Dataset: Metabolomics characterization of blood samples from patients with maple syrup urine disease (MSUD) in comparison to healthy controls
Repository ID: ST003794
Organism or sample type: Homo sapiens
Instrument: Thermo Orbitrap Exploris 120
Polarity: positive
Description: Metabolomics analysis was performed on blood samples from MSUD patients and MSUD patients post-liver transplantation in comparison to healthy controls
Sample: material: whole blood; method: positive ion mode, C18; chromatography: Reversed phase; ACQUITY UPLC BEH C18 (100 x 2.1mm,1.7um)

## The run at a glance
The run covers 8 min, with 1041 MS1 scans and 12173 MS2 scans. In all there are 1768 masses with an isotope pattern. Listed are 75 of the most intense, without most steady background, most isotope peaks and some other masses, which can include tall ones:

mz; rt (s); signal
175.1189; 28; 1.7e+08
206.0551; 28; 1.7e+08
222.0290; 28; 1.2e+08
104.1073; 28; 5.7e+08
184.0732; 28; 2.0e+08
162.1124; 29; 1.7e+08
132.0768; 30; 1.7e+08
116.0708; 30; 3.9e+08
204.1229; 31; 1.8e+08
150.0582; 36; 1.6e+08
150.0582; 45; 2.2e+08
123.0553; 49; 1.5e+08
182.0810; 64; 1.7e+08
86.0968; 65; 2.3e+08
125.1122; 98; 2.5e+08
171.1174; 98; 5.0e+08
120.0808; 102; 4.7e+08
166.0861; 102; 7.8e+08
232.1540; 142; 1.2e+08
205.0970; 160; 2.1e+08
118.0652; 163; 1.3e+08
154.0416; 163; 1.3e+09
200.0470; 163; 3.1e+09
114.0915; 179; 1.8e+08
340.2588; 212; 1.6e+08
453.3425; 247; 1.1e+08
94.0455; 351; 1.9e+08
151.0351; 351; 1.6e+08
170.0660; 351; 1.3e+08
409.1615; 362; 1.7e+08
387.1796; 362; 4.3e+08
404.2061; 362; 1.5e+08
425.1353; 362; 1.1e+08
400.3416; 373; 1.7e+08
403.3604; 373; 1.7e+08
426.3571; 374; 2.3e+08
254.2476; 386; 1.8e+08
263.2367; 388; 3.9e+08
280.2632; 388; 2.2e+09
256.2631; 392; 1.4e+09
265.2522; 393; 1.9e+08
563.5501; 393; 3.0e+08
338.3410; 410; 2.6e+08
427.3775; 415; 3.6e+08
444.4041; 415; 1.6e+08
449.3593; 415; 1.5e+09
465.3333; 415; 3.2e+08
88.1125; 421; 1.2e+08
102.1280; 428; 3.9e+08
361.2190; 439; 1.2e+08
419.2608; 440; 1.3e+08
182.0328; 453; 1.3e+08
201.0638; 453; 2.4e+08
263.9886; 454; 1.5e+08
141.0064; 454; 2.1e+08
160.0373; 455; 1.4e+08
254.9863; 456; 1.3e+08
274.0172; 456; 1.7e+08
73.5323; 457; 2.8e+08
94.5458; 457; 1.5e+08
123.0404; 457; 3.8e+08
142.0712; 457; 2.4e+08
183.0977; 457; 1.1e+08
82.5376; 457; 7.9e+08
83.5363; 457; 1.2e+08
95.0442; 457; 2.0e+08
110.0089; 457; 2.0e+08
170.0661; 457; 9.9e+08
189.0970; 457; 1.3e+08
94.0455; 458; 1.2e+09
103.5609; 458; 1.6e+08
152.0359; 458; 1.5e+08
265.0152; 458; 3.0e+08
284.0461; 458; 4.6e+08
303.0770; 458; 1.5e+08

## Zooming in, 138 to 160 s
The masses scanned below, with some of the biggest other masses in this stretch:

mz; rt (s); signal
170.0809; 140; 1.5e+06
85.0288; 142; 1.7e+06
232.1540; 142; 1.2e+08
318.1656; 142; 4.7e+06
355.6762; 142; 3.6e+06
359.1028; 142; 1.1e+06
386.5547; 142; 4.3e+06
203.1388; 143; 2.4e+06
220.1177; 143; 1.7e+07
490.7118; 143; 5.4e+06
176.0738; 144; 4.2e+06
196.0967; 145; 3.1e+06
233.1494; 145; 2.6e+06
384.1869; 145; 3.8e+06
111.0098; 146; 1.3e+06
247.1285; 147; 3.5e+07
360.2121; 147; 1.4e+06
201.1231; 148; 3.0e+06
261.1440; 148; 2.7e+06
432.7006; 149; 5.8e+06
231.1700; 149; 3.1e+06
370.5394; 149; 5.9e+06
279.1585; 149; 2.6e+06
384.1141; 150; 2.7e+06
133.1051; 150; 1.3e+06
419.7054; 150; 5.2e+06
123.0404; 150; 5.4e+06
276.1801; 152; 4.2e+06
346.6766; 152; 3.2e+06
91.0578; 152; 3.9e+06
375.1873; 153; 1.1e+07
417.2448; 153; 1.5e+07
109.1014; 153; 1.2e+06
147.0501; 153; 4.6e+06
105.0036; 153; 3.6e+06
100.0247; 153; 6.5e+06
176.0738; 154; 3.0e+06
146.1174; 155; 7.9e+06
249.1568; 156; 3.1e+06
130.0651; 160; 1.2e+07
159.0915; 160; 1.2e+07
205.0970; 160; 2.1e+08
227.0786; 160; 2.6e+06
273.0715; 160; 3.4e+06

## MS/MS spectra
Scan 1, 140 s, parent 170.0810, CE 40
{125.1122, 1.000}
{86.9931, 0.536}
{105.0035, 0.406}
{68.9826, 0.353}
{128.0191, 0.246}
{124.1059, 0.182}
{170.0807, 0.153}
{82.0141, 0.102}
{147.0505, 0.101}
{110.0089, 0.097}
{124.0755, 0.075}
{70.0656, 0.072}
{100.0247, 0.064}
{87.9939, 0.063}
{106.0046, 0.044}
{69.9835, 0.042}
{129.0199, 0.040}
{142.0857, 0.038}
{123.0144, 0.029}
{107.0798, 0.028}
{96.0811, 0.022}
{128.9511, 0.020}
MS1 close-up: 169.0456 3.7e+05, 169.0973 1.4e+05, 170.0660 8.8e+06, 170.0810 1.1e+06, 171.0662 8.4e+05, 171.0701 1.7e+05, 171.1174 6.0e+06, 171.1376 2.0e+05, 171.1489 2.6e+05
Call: Fragments with one fitting formula: 124.0755 C7H10NO+, 70.0656 C4H8N+. The spectrum may be mixed.

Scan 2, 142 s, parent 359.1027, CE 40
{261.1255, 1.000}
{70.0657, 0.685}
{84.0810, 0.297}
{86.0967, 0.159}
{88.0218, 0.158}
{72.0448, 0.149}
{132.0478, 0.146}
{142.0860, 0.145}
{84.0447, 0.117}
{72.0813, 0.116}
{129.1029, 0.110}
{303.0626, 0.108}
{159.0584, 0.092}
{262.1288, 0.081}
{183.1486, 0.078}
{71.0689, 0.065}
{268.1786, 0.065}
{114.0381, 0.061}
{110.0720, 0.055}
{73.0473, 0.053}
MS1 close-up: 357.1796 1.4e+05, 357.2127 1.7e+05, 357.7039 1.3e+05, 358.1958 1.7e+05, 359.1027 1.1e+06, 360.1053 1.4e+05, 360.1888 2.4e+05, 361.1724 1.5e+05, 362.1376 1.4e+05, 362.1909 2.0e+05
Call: Ion formula C11H24N2O7PS+; adduct and structure open.
Assigned peaks:
70.0657 C4H8N+
72.0448 C3H6NO+
72.0813 C4H10N+
84.0447 C4H6NO+
84.0810 C5H10N+
86.0967 C5H12N+
88.0218 C3H6NS+
114.0381 C5H8NS+
129.1029 C6H13N2O+
132.0478 C5H10NOS+
142.0860 C7H12NO2+
159.0584 C6H11N2OS+
183.1486 C10H19N2O+

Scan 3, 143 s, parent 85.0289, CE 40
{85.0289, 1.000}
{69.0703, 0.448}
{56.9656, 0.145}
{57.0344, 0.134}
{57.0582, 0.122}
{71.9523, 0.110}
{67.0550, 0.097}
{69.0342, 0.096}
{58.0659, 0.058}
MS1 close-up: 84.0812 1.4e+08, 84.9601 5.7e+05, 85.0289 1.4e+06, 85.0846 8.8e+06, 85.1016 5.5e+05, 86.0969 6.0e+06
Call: No confident match or formula. The spectrum may be mixed.

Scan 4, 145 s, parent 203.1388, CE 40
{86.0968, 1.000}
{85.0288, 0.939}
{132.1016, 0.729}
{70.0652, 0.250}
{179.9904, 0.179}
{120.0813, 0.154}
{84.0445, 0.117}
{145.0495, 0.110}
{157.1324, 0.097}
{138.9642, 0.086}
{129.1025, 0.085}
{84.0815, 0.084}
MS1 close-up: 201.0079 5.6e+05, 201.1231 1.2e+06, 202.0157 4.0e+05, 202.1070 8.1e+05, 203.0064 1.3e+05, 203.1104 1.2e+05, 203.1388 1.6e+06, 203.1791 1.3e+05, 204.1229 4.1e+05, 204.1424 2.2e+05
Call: [M+H]+ of C9H18N2O3; a weak lead is Ala-Leu, CC(C)CC(NC(=O)C(C)N)C(=O)O or something close to it. Class: Carboxylic acids and derivatives.
Assigned peaks:
70.0652 C4H8N+
84.0445 C4H6NO+
84.0815 C5H10N+
85.0288 C4H5O2+
86.0968 C5H12N+
120.0813 C8H10N+
129.1025 C6H13N2O+ loss of C3H6O2
132.1016 C6H14NO2+ loss of C3H5NO

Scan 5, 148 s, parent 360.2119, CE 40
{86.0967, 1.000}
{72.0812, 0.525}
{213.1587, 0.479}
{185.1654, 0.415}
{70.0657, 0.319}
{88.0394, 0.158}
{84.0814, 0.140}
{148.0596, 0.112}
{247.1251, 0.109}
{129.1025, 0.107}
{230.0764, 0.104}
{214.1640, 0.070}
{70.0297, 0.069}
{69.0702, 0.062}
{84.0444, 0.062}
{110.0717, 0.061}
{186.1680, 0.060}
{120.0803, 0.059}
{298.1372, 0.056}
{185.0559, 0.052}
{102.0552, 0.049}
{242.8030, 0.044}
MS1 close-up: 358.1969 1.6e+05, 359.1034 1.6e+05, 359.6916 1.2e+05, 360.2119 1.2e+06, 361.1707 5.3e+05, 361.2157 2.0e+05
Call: Ion C16H30N3O6+, likely [M+H]+ of C16H29N3O6; structure open. Class: Polypeptides.
Assigned peaks:
69.0702 C5H9+
70.0297 C3H4NO+
70.0657 C4H8N+
72.0812 C4H10N+
84.0444 C4H6NO+
84.0814 C5H10N+
86.0967 C5H12N+
88.0394 C3H6NO2+
102.0552 C4H8NO2+
110.0717 C5H8N3+
120.0803 C8H10N+
129.1025 C6H13N2O+
185.0559 C7H9N2O4+
185.1654 C10H21N2O+
Candidates for C16H29N3O6 [M+H]+, with the chance of each:
Val-Ile-Glu, CCC(C)C(NC(=O)C(N)C(C)C)C(=O)NC(CCC(=O)O)C(=O)O 0.06
Leu-Val-Glu, CC(C)CC(N)C(=O)NC(C(=O)NC(CCC(=O)O)C(=O)O)C(C)C 0.04
Ile-Val-Glu, CCC(C)C(N)C(=O)NC(C(=O)NC(CCC(=O)O)C(=O)O)C(C)C 0.04
other 0.86

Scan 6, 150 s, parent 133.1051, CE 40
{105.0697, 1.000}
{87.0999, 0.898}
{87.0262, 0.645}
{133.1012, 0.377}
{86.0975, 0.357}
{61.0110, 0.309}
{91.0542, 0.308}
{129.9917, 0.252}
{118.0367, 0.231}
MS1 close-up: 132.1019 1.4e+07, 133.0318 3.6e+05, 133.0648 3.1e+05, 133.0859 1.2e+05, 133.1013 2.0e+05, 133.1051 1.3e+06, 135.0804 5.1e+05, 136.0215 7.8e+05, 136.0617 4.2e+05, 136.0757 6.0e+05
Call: Ion formula probably C6H14NO2+. The selected precursor is its M+1 isotope peak.

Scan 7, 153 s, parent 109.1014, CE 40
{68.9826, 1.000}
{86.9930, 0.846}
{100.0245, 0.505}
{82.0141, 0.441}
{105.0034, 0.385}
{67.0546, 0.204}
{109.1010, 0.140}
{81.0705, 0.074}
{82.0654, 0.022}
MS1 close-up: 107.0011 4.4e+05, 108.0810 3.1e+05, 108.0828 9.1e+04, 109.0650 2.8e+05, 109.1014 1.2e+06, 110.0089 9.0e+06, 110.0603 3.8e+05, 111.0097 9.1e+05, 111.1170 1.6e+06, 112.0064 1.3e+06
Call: Ion formula C8H13+; adduct and structure open. May be an in-source fragment. Some main peaks are unassigned, so the spectrum may be mixed.

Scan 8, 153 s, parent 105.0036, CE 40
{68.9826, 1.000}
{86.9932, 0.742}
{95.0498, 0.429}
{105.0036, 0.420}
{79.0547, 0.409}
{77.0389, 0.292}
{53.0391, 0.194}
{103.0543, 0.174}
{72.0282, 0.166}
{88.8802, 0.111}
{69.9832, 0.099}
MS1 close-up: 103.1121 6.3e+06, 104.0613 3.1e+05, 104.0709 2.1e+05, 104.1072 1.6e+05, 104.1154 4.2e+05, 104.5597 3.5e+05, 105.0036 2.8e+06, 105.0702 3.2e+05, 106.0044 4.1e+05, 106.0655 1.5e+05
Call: Neutral losses: H2O to 86.9932, 2 H2O to 68.9826.

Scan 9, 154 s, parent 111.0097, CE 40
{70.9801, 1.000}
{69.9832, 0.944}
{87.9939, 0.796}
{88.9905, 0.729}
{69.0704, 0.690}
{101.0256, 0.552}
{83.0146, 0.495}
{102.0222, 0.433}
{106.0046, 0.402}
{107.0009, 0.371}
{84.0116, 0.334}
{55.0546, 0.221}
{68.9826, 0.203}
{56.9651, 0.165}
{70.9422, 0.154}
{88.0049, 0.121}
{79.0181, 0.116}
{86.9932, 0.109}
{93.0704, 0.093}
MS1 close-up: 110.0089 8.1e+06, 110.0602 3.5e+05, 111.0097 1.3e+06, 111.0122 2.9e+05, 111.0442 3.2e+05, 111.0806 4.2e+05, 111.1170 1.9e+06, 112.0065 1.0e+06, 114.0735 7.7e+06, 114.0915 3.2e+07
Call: Neutral losses: CO to 83.0146. Fragments with one fitting formula: 79.0181 C5H3O+. The spectrum may be mixed.

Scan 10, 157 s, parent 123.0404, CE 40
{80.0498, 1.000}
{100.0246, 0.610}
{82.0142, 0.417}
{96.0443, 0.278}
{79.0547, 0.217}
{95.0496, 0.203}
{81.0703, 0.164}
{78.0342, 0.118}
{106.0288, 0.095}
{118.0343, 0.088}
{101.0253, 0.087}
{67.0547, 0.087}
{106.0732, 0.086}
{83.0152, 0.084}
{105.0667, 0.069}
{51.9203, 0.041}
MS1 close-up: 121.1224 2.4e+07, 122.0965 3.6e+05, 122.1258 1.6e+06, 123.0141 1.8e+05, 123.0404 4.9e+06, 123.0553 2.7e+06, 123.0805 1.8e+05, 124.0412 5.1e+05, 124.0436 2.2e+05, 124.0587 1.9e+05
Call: Likely magnesium adduct ion: MgC4H7N2O+.

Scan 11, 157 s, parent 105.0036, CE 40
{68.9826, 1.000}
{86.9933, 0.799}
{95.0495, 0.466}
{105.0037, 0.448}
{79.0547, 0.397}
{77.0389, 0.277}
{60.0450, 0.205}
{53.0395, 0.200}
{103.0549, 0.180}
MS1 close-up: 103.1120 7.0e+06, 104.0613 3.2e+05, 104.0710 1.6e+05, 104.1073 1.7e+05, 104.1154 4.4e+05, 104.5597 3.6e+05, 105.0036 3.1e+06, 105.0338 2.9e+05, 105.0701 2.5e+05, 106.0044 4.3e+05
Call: Neutral losses: H2O to 86.9933, 2 H2O to 68.9826.

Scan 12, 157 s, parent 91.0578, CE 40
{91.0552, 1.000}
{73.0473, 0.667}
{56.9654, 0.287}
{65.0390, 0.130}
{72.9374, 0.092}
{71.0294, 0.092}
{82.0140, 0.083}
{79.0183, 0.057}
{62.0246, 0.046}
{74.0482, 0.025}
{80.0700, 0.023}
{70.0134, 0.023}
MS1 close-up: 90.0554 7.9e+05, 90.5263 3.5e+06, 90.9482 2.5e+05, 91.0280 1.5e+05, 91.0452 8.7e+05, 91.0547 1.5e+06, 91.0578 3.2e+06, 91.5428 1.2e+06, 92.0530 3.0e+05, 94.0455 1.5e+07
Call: Reads as siloxane background ion. This scan alone may not settle the call. The spectrum may be mixed.

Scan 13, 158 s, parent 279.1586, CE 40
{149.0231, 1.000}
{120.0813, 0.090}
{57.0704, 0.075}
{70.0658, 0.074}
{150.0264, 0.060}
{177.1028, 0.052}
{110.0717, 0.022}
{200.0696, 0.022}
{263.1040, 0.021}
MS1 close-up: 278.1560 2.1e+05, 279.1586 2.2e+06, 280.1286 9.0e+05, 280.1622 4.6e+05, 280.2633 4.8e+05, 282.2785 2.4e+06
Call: [M+H]+ of C16H22O4; a weak lead is Dibutyl phthalate, CCCCOC(=O)c1ccccc1C(=O)OCCCC or something close to it. Class: Benzene and substituted derivatives. This scan alone may not settle the call.
Assigned peaks:
57.0704 C4H9+
149.0231 C8H5O3+

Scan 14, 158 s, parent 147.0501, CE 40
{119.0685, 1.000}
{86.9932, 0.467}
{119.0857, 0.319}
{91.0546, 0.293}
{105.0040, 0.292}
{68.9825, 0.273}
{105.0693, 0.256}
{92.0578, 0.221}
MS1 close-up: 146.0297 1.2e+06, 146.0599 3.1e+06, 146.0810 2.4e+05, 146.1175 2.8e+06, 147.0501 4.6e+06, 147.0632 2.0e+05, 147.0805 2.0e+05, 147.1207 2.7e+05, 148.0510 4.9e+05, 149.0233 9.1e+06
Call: Neutral losses: C3H6 to 105.0040.

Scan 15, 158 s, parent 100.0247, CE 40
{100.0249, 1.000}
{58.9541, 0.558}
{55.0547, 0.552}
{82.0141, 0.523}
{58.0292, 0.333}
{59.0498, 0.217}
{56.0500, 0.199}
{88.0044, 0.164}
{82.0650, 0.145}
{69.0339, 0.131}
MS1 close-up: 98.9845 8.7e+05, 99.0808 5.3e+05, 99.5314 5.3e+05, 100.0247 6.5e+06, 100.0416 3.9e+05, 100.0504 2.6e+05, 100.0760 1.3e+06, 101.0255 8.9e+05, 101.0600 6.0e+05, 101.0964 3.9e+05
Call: Neutral losses: H2O to 82.0141.

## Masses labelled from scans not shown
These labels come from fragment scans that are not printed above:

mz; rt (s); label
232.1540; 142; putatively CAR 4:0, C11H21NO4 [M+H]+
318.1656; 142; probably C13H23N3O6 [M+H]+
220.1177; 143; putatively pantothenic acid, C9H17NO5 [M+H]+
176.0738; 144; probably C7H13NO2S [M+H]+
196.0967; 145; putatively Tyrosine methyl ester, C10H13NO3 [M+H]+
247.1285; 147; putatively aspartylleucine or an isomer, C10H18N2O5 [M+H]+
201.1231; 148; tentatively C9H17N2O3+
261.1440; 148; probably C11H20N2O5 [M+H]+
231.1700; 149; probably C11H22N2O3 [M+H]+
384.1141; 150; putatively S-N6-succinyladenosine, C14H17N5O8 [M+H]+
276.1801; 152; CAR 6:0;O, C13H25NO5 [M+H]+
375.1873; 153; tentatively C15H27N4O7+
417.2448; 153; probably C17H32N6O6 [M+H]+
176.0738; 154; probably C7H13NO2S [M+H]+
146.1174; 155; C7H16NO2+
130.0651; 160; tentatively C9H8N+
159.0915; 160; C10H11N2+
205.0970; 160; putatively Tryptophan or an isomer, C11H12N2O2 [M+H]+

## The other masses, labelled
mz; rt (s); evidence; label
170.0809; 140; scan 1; unassigned
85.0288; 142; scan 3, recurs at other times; unassigned (perhaps background, or a peak's tail)
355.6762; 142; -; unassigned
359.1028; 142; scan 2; C11H24N2O7PS+
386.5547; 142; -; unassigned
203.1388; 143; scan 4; tentatively Ala-Leu or an isomer, C9H18N2O3 [M+H]+
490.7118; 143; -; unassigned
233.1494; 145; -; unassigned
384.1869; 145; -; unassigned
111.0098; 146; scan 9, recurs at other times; unassigned (perhaps background, or a peak's tail)
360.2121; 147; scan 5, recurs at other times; probably C16H29N3O6 [M+H]+ (perhaps background, or a peak's tail)
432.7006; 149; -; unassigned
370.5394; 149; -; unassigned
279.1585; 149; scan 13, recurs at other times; tentatively Dibutyl phthalate or an isomer, C16H22O4 [M+H]+, usually a lab contaminant (perhaps background, or a peak's tail)
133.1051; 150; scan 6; perhaps an isotope peak of C6H14NO2+
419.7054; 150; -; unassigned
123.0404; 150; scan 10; probably a magnesium adduct ion
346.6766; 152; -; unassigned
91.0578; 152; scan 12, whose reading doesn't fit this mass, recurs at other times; unassigned (perhaps background, or a peak's tail)
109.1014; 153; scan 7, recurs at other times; probably C8H13+ (the spectrum may be mixed) (perhaps background, or a peak's tail)
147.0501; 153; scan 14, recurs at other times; unassigned (perhaps background, or a peak's tail)
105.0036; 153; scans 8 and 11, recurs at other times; unassigned (perhaps background, or a peak's tail)
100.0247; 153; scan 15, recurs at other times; unassigned (perhaps background, or a peak's tail)
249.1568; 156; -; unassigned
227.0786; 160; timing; probably [M+Na]+ of the molecule that gives 205.0970 (putatively Tryptophan or an isomer)
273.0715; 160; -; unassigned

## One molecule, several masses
- At 160 s, 2 masses probably come from one molecule, putatively Tryptophan or an isomer (C11H12N2O2): 205.0970 [M+H]+ and 227.0786 [M+Na]+.